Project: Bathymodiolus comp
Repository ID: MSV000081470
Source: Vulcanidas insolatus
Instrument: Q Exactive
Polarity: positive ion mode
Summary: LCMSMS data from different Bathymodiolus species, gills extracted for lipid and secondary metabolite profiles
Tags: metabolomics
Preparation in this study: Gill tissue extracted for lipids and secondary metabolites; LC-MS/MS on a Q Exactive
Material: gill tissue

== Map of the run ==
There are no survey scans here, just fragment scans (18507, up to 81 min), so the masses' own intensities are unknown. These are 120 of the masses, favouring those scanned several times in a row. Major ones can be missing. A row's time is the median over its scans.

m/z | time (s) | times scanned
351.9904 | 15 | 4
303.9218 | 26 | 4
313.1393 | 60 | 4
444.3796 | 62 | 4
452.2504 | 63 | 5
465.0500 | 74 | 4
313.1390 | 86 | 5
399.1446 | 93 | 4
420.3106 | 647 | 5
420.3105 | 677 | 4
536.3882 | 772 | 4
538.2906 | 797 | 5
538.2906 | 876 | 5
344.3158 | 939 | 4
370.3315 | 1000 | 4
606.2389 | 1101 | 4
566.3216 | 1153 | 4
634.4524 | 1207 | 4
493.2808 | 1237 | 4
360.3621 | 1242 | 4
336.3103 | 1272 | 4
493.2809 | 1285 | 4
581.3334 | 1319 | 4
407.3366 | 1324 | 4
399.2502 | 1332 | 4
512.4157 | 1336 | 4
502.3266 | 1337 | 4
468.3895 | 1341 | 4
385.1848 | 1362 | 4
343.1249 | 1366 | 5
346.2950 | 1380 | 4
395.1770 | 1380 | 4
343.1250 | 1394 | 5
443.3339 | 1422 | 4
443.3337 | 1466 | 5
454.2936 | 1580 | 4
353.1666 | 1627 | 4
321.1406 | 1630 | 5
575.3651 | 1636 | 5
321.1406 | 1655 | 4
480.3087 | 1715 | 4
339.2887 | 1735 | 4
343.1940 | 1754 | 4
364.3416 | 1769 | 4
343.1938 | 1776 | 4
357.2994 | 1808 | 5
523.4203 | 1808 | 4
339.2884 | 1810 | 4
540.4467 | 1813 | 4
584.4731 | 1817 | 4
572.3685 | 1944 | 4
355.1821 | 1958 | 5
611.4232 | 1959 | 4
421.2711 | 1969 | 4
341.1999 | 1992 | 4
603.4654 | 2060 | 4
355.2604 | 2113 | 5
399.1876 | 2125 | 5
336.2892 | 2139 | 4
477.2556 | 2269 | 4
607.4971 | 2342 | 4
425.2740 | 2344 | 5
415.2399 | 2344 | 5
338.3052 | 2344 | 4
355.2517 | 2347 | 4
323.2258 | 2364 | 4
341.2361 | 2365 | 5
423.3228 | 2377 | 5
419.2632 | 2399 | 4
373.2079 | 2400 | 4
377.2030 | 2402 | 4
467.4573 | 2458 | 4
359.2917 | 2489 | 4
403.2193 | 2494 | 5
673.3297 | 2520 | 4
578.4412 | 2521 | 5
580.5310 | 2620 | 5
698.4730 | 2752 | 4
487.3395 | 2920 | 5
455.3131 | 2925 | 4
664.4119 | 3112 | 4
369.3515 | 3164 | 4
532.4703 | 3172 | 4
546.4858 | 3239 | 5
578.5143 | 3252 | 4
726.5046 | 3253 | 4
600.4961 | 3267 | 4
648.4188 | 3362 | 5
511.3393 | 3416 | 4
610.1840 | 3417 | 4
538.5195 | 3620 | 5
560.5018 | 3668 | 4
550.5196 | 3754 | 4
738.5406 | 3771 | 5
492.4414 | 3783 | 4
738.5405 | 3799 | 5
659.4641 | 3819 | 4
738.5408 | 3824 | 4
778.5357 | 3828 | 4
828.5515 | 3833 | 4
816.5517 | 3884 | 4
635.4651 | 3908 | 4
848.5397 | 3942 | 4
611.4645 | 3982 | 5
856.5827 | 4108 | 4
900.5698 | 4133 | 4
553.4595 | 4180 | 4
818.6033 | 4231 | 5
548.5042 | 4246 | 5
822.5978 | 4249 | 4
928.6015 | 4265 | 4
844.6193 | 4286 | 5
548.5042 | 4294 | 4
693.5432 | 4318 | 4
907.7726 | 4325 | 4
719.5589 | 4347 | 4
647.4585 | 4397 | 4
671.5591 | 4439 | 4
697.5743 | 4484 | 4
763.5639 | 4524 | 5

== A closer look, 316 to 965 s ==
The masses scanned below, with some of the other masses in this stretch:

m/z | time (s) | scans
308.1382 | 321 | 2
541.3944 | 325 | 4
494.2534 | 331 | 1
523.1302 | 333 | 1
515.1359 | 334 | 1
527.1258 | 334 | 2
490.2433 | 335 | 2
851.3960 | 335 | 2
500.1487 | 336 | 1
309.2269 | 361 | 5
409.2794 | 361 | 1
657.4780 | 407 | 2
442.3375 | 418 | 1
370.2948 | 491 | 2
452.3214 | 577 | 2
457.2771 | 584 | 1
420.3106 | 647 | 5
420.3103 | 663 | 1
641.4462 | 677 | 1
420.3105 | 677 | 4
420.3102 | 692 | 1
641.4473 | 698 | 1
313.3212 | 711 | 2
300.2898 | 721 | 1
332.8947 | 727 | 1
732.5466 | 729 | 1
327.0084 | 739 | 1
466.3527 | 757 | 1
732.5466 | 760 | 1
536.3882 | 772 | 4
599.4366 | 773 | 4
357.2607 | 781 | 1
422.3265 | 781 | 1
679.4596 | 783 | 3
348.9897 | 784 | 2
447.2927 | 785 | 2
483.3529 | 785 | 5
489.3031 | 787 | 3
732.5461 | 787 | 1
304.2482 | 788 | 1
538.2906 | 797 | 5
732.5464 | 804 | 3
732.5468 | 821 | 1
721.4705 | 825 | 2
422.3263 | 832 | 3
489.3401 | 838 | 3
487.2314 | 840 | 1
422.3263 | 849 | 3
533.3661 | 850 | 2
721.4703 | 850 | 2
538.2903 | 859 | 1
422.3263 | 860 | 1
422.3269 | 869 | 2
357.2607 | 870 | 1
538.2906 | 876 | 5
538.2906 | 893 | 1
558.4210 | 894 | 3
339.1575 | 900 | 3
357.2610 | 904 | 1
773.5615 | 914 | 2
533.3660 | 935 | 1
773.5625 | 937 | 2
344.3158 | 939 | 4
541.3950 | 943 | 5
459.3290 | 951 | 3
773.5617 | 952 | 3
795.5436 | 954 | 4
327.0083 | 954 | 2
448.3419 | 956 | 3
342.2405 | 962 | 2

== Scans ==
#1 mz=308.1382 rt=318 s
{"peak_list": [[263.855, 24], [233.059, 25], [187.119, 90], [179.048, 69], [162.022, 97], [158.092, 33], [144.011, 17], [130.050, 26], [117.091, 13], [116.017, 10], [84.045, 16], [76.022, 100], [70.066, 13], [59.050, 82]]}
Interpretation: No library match. Candidate ion formulas, none certain: C10H22N5O4S+ 0.10. Fragments with one fitting formula: 158.092 C6H12N3O2+, 130.050 C5H8NO3+, 117.091 C6H13O2+, 84.045 C4H6NO+, 70.066 C4H8N+.

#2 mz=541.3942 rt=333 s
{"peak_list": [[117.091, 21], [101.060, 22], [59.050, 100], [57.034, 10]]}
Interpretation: C27H56O10, seen as [M+H]+. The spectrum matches PPG (9), CC(O)COC(C)COC(C)COC(C)COC(C)COC(C)COC(C)COC(C)COC(C)CO (MSI level 2).
Peaks:
  57.034: C3H5O+
  59.050: C3H7O+
  117.091: C6H13O2+

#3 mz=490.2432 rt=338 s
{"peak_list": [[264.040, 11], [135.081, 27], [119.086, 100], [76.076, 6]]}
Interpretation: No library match. Formula: undetermined. Fragments with one fitting formula: 135.081 C9H11O+, 119.086 C9H11+, 76.076 C3H10NO+.

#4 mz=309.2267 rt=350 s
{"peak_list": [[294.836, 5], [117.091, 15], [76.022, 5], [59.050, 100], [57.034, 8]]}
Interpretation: C15H33O6+; most likely C15H32O6 as [M+H]+. No structure assigned. Likely class: Organooxygen compounds. A better scan would help confirm this.
Peaks:
  57.034: C3H5O+
  59.050: C3H7O+
  117.091: C6H13O2+ (loss of C9H20O4)
Chance of each structure for C15H32O6 [M+H]+:
  PPG (5), CC(O)COC(C)COC(C)COC(C)COC(C)CO, p=13%
  CC(O)COCC(C)OC(C)COCC(C)OC(C)CO, p=4%
  something else, p=83%

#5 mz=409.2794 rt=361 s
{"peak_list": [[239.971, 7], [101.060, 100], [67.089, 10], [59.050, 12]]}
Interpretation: Composition C20H41O8+; not identified further.
Peaks:
  59.050: C3H7O+
  101.060: C5H9O2+
Chance of each structure for C20H40O8 [M+H]+:
  CC(=O)OCC(C)OCC(C)OCC(C)OCC(C)OCC(C)OCC(C)O (in silico), p=11%
  CC(=O)OC(C)COC(C)COC(C)COC(C)COC(C)COC(C)CO (in silico), p=8%
  something else, p=81%

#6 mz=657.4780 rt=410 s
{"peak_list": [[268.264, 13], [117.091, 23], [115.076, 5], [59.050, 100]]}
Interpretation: C33H68O12, seen as [M+H]+; assigned to PPG (11), CC(O)COC(C)COC(C)COC(C)COC(C)COC(C)COC(C)COC(C)COC(C)COC(C)COC(C)CO. Likely class: Organooxygen compounds.
Peaks:
  59.050: C3H7O+
  115.076: C6H11O2+
  117.091: C6H13O2+
Chance of each structure for C33H68O12 [M+H]+:
  PPG (11), CC(O)COC(C)COC(C)COC(C)COC(C)COC(C)COC(C)COC(C)COC(C)COC(C)COC(C)CO, p=91%
  something else, p=9%

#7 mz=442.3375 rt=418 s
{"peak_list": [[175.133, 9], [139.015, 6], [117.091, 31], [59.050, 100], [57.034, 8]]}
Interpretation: PPG (7), CC(O)COC(C)COC(C)COC(C)COC(C)COC(C)COC(C)CO or a close isomer (C21H44O8, [M+NH4]+).
Peaks:
  57.034: C3H5O+
  59.050: C3H7O+
  117.091: C6H13O2+
  175.133: C9H19O3+
Chance of each structure for C21H44O8 [M+NH4]+:
  PPG (7), CC(O)COC(C)COC(C)COC(C)COC(C)COC(C)COC(C)CO, p=34%
  CC(O)COCC(C)OCC(C)OCC(C)OCC(C)OCC(C)OCC(C)O, p=6%
  something else, p=60%

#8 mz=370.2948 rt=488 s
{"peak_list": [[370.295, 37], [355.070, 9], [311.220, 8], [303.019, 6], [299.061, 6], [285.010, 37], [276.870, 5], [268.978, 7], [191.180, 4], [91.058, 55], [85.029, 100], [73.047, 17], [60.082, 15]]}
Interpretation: Tentatively the lipid CAR 14:1 (C21H40NO4, [M]+).
Peaks:
  60.082: C3H10N+
  85.029: C4H5O2+
  191.180: C14H23+ (loss of C7H17NO4)
  370.295: C21H40NO4+ (precursor)

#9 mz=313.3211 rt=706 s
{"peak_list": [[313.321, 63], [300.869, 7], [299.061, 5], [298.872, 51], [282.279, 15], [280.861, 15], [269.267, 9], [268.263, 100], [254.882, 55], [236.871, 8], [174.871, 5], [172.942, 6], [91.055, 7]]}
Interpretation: Ion formula probably C19H41N2O+.

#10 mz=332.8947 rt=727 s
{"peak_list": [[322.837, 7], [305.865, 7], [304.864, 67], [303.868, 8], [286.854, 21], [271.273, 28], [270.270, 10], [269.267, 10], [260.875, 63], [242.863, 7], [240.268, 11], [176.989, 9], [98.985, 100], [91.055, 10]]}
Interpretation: Likely inorganic or metal-containing ion.

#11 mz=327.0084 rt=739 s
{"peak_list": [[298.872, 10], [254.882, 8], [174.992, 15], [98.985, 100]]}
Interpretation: Ion formula probably C9H19Cl3O4P+.

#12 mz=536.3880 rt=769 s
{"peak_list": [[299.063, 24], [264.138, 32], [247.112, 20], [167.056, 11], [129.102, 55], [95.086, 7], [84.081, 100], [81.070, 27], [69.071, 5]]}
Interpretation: Ion formula probably C30H54N3O3S+.
Peaks:
  69.071: C5H9+
  81.070: C6H9+
  84.081: C5H10N+
  95.086: C7H11+
  129.102: C6H13N2O+
  264.138: C10H22N3O3S+
Chance of each structure for C30H53N3O3S [M+H]+:
  COC(=O)C(CSCC=C(C)CCC=C(C)CCC=C(C)CCC=C(C)C)NC(=O)C(N)CCCCN (in silico), p=12%
  something else, p=88%

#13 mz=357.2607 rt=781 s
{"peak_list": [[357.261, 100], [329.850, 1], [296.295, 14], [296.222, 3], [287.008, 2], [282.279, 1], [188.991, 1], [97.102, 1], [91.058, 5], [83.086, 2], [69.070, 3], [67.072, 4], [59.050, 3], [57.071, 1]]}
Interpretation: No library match. Formula: undetermined. Fragments with one fitting formula: 97.102 C7H13+, 83.086 C6H11+, 69.070 C5H9+, 59.050 C3H7O+, 57.071 C4H9+.

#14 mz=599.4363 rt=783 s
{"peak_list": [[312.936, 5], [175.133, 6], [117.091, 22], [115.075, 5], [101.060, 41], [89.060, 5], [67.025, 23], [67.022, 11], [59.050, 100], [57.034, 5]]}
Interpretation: Tentatively CC(O)COC(C)COC(C)COC(C)COC(C)COCC(C)OCC(C)OCC(C)OCC(C)OCC(C)O or a related isomer (C30H62O11, [M+H]+). Likely class: Organooxygen compounds.
Peaks:
  57.034: C3H5O+
  59.050: C3H7O+
  89.060: C4H9O2+
  101.060: C5H9O2+
  117.091: C6H13O2+
  175.133: C9H19O3+

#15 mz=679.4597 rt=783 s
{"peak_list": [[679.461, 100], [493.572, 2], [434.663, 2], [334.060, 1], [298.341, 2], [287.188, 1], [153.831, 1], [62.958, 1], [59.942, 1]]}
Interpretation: Composition C33H68NaO12+; not identified further. Another ion of the same compound would help confirm this.

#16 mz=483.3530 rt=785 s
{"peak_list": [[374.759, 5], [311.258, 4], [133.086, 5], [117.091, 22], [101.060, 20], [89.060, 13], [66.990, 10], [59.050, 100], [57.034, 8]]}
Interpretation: Tentatively PPG (8), CC(O)COC(C)COC(C)COC(C)COC(C)COC(C)COC(C)COC(C)CO (C24H50O9, [M+H]+). Likely class: Organooxygen compounds.
Peaks:
  57.034: C3H5O+
  59.050: C3H7O+
  89.060: C4H9O2+
  101.060: C5H9O2+
  117.091: C6H13O2+
  133.086: C6H13O3+
Chance of each structure for C24H50O9 [M+H]+:
  PPG (8), CC(O)COC(C)COC(C)COC(C)COC(C)COC(C)COC(C)COC(C)CO, p=57%
  something else, p=43%

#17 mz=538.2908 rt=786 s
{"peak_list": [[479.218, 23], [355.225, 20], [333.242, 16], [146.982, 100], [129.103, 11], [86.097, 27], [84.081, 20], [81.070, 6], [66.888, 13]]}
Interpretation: C26H46NNaO7P+; most likely C26H46NO7P as [M+Na]+. No structure assigned. Likely class: Glycerophospholipids.
Peaks:
  81.070: C6H9+
  84.081: C5H10N+
  86.097: C5H12N+
  146.982: C2H5NaO4P+
  333.242: C19H34NaO3+
  479.218: C23H37NaO7P+ (loss of C3H9N)

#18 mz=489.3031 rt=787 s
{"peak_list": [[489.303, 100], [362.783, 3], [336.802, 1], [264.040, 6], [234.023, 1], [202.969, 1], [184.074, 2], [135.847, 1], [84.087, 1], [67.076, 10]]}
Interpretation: Composition C23H46NaO9+; not identified further. Another ion of the same compound would help confirm this.

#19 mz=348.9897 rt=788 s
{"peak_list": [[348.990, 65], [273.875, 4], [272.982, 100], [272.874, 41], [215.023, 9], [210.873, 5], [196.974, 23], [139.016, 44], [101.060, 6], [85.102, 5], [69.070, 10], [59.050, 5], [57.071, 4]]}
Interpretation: Likely Tris(1-chloro-2-propyl)phosphate, CC(CCl)OP(=O)(OC(C)CCl)OC(C)CCl or a close isomer (C9H18Cl3O4P, [M+Na]+).
Peaks:
  57.071: C4H9+
  59.050: C3H7O+
  69.070: C5H9+
  85.102: C6H13+
  272.982: C6H13Cl2NaO4P+ (loss of C3H5Cl)
  348.990: C9H18Cl3NaO4P+ (precursor)
Chance of each structure for C9H18Cl3O4P [M+Na]+:
  Tris(1-chloro-2-propyl)phosphate, CC(CCl)OP(=O)(OC(C)CCl)OC(C)CCl, p=47%
  Tris(3-chloropropyl) phosphate, O=P(OCCCCl)(OCCCCl)OCCCCl, p=9%
  Tris(2-chloropropyl) phosphate, CC(Cl)COP(=O)(OCC(C)Cl)OCC(C)Cl, p=6%
  bis(1-chloropropan-2-yl) 2-chloropropyl phosphate, CC(Cl)COP(=O)(OC(C)CCl)OC(C)CCl, p=5%
  something else, p=33%

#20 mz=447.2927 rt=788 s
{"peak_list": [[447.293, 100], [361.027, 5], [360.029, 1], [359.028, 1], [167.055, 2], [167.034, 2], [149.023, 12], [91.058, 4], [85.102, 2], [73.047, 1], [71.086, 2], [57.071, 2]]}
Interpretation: Composition C21H44NaO8+; not identified further. Another ion of the same compound would help confirm this.

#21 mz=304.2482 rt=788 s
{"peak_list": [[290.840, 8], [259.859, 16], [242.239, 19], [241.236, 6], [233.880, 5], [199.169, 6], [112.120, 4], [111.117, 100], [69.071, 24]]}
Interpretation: Tentatively 2,2,4-Trimethyl-1,3-pentadienol diisobutyrate, CC(C)C(=O)OCC(C)(C)C(OC(=O)C(C)C)C(C)C (C16H30O4, [M+NH4]+).
Peaks:
  69.071: C5H9+
  111.117: C8H15+ (loss of C8H19NO4)
  199.169: C12H23O2+ (loss of C4H11NO2)
Chance of each structure for C16H30O4 [M+NH4]+:
  2,2,4-Trimethyl-1,3-pentadienol diisobutyrate, CC(C)C(=O)OCC(C)(C)C(OC(=O)C(C)C)C(C)C, p=69%
  (3-butanoyloxy-2,2,4-trimethylpentyl) butanoate, CCCC(=O)OCC(C)(C)C(OC(=O)CCC)C(C)C, p=5%
  something else, p=26%

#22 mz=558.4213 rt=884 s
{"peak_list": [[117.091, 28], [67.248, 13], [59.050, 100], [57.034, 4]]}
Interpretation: PPG (9), CC(O)COC(C)COC(C)COC(C)COC(C)COC(C)COC(C)COC(C)COC(C)CO or a close isomer (C27H56O10, [M+NH4]+). Likely class: Organooxygen compounds.
Peaks:
  57.034: C3H5O+
  59.050: C3H7O+
  117.091: C6H13O2+
Chance of each structure for C27H56O10 [M+NH4]+:
  PPG (9), CC(O)COC(C)COC(C)COC(C)COC(C)COC(C)COC(C)COC(C)COC(C)CO, p=49%
  something else, p=51%

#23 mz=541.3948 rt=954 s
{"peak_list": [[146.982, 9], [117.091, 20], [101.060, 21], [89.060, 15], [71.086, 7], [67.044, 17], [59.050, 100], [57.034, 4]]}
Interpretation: Tentatively PPG (9), CC(O)COC(C)COC(C)COC(C)COC(C)COC(C)COC(C)COC(C)COC(C)CO (C27H56O10, [M+H]+).
Peaks:
  57.034: C3H5O+
  59.050: C3H7O+
  71.086: C5H11+
  89.060: C4H9O2+
  101.060: C5H9O2+
  117.091: C6H13O2+
Chance of each structure for C27H56O10 [M+H]+:
  PPG (9), CC(O)COC(C)COC(C)COC(C)COC(C)COC(C)COC(C)COC(C)COC(C)CO, p=69%
  something else, p=31%

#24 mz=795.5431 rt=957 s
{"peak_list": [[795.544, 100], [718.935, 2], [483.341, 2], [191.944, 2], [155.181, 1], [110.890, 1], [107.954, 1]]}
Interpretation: Ion formula probably C39H80NaO14+. Another ion of the same compound would help confirm this.

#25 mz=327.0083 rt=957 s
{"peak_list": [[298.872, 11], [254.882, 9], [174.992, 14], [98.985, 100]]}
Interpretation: Ion formula probably C9H19Cl3O4P+. Likely class: Organic phosphoric acids and derivatives.
Chance of each structure for C9H18Cl3O4P [M+H]+:
  Tris(1-chloro-2-propyl)phosphate, CC(CCl)OP(=O)(OC(C)CCl)OC(C)CCl, p=22%
  something else, p=78%

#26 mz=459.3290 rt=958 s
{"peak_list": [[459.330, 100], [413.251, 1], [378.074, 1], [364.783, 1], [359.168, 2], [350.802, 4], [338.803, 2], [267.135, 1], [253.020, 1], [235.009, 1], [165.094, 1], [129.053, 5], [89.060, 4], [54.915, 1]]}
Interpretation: Ion formula probably C23H48NaO7+. A better scan would help confirm this.

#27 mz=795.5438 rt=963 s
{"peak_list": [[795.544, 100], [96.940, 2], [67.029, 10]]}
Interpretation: Ion formula probably C39H80NaO14+. Another ion of the same compound would help confirm this.

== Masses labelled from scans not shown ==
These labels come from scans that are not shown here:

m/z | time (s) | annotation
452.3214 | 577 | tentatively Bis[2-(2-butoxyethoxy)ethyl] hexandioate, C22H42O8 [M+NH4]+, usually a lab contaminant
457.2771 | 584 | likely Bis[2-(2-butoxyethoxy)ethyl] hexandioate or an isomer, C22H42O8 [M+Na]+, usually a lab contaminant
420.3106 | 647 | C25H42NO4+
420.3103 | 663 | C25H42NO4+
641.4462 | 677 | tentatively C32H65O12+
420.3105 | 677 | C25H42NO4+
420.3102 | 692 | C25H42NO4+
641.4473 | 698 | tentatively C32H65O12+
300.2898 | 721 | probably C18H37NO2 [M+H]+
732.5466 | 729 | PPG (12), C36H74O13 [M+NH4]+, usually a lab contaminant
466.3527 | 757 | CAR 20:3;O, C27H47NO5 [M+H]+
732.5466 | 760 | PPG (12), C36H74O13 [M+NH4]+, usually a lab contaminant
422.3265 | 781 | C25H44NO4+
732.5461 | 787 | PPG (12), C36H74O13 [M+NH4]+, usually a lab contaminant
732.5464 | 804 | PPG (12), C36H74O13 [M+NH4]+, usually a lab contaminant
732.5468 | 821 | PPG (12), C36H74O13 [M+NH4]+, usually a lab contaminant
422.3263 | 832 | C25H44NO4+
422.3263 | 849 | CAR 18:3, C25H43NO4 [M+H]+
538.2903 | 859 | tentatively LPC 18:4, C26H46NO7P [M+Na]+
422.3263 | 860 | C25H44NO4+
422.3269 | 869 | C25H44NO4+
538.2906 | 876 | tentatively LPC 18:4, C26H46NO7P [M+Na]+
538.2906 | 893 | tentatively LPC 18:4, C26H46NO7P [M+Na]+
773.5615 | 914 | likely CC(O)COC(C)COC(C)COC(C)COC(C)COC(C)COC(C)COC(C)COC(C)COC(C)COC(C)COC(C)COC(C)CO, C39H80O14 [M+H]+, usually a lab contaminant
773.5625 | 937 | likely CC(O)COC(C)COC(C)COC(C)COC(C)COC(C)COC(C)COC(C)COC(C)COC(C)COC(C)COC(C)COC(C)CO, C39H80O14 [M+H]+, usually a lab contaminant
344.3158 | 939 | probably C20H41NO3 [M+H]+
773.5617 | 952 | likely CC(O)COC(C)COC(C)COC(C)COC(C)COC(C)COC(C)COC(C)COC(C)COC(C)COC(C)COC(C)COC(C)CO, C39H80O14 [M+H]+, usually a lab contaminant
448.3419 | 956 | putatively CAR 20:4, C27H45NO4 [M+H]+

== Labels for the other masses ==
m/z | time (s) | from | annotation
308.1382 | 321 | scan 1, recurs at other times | unknown (perhaps background, or a peak's tail)
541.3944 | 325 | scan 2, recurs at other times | putatively PPG (9), C27H56O10 [M+H]+, usually a lab contaminant (perhaps background, or a peak's tail)
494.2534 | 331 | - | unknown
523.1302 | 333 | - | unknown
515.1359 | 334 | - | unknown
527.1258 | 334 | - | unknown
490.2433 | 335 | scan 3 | unknown
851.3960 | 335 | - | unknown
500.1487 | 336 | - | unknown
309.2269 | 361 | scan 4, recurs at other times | probably C15H32O6 [M+H]+ (perhaps background, or a peak's tail)
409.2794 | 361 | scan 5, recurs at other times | C20H41O8+ (perhaps background, or a peak's tail)
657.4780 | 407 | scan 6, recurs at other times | PPG (11), C33H68O12 [M+H]+, usually a lab contaminant (perhaps background, or a peak's tail)
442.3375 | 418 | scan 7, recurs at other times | PPG (7) or an isomer, C21H44O8 [M+NH4]+, usually a lab contaminant (perhaps background, or a peak's tail)
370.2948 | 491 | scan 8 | tentatively CAR 14:1, C21H40NO4 [M]+
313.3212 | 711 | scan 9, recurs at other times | tentatively C19H41N2O+ (perhaps background, or a peak's tail)
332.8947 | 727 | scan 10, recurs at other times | probably an inorganic or metal-containing ion (perhaps background, or a peak's tail)
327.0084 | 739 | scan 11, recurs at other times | tentatively C9H19Cl3O4P+ (perhaps background, or a peak's tail)
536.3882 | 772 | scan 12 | tentatively C30H54N3O3S+
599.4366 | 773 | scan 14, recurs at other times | tentatively CC(O)COC(C)COC(C)COC(C)COC(C)COCC(C)OCC(C)OCC(C)OCC(C)OCC(C)O or an isomer, C30H62O11 [M+H]+, usually a lab contaminant (perhaps background, or a peak's tail)
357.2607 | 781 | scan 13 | unknown
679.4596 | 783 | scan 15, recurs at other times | probably C33H68NaO12+ (perhaps background, or a peak's tail)
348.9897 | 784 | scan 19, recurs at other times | likely Tris(1-chloro-2-propyl)phosphate or an isomer, C9H18Cl3O4P [M+Na]+, usually a lab contaminant (perhaps background, or a peak's tail)
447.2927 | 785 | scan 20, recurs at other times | probably C21H44NaO8+ (perhaps background, or a peak's tail)
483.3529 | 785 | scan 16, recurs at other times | tentatively PPG (8), C24H50O9 [M+H]+, usually a lab contaminant (perhaps background, or a peak's tail)
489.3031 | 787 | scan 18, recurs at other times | probably C23H46NaO9+ (perhaps background, or a peak's tail)
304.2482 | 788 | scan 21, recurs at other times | tentatively 2,2,4-Trimethyl-1,3-pentadienol diisobutyrate, C16H30O4 [M+NH4]+, usually a lab contaminant (perhaps background, or a peak's tail)
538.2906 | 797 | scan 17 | probably C26H46NO7P [M+Na]+
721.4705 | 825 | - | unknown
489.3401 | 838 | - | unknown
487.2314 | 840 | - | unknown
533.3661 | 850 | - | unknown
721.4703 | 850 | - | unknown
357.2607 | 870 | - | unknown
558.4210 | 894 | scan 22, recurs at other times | PPG (9) or an isomer, C27H56O10 [M+NH4]+, usually a lab contaminant (perhaps background, or a peak's tail)
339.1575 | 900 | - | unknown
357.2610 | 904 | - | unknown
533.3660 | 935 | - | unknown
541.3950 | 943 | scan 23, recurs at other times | tentatively PPG (9), C27H56O10 [M+H]+, usually a lab contaminant (perhaps background, or a peak's tail)
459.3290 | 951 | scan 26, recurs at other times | tentatively C23H48NaO7+ (perhaps background, or a peak's tail)
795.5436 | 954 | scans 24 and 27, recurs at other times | tentatively C39H80NaO14+ (perhaps background, or a peak's tail)
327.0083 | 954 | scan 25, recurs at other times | tentatively C9H19Cl3O4P+ (perhaps background, or a peak's tail)
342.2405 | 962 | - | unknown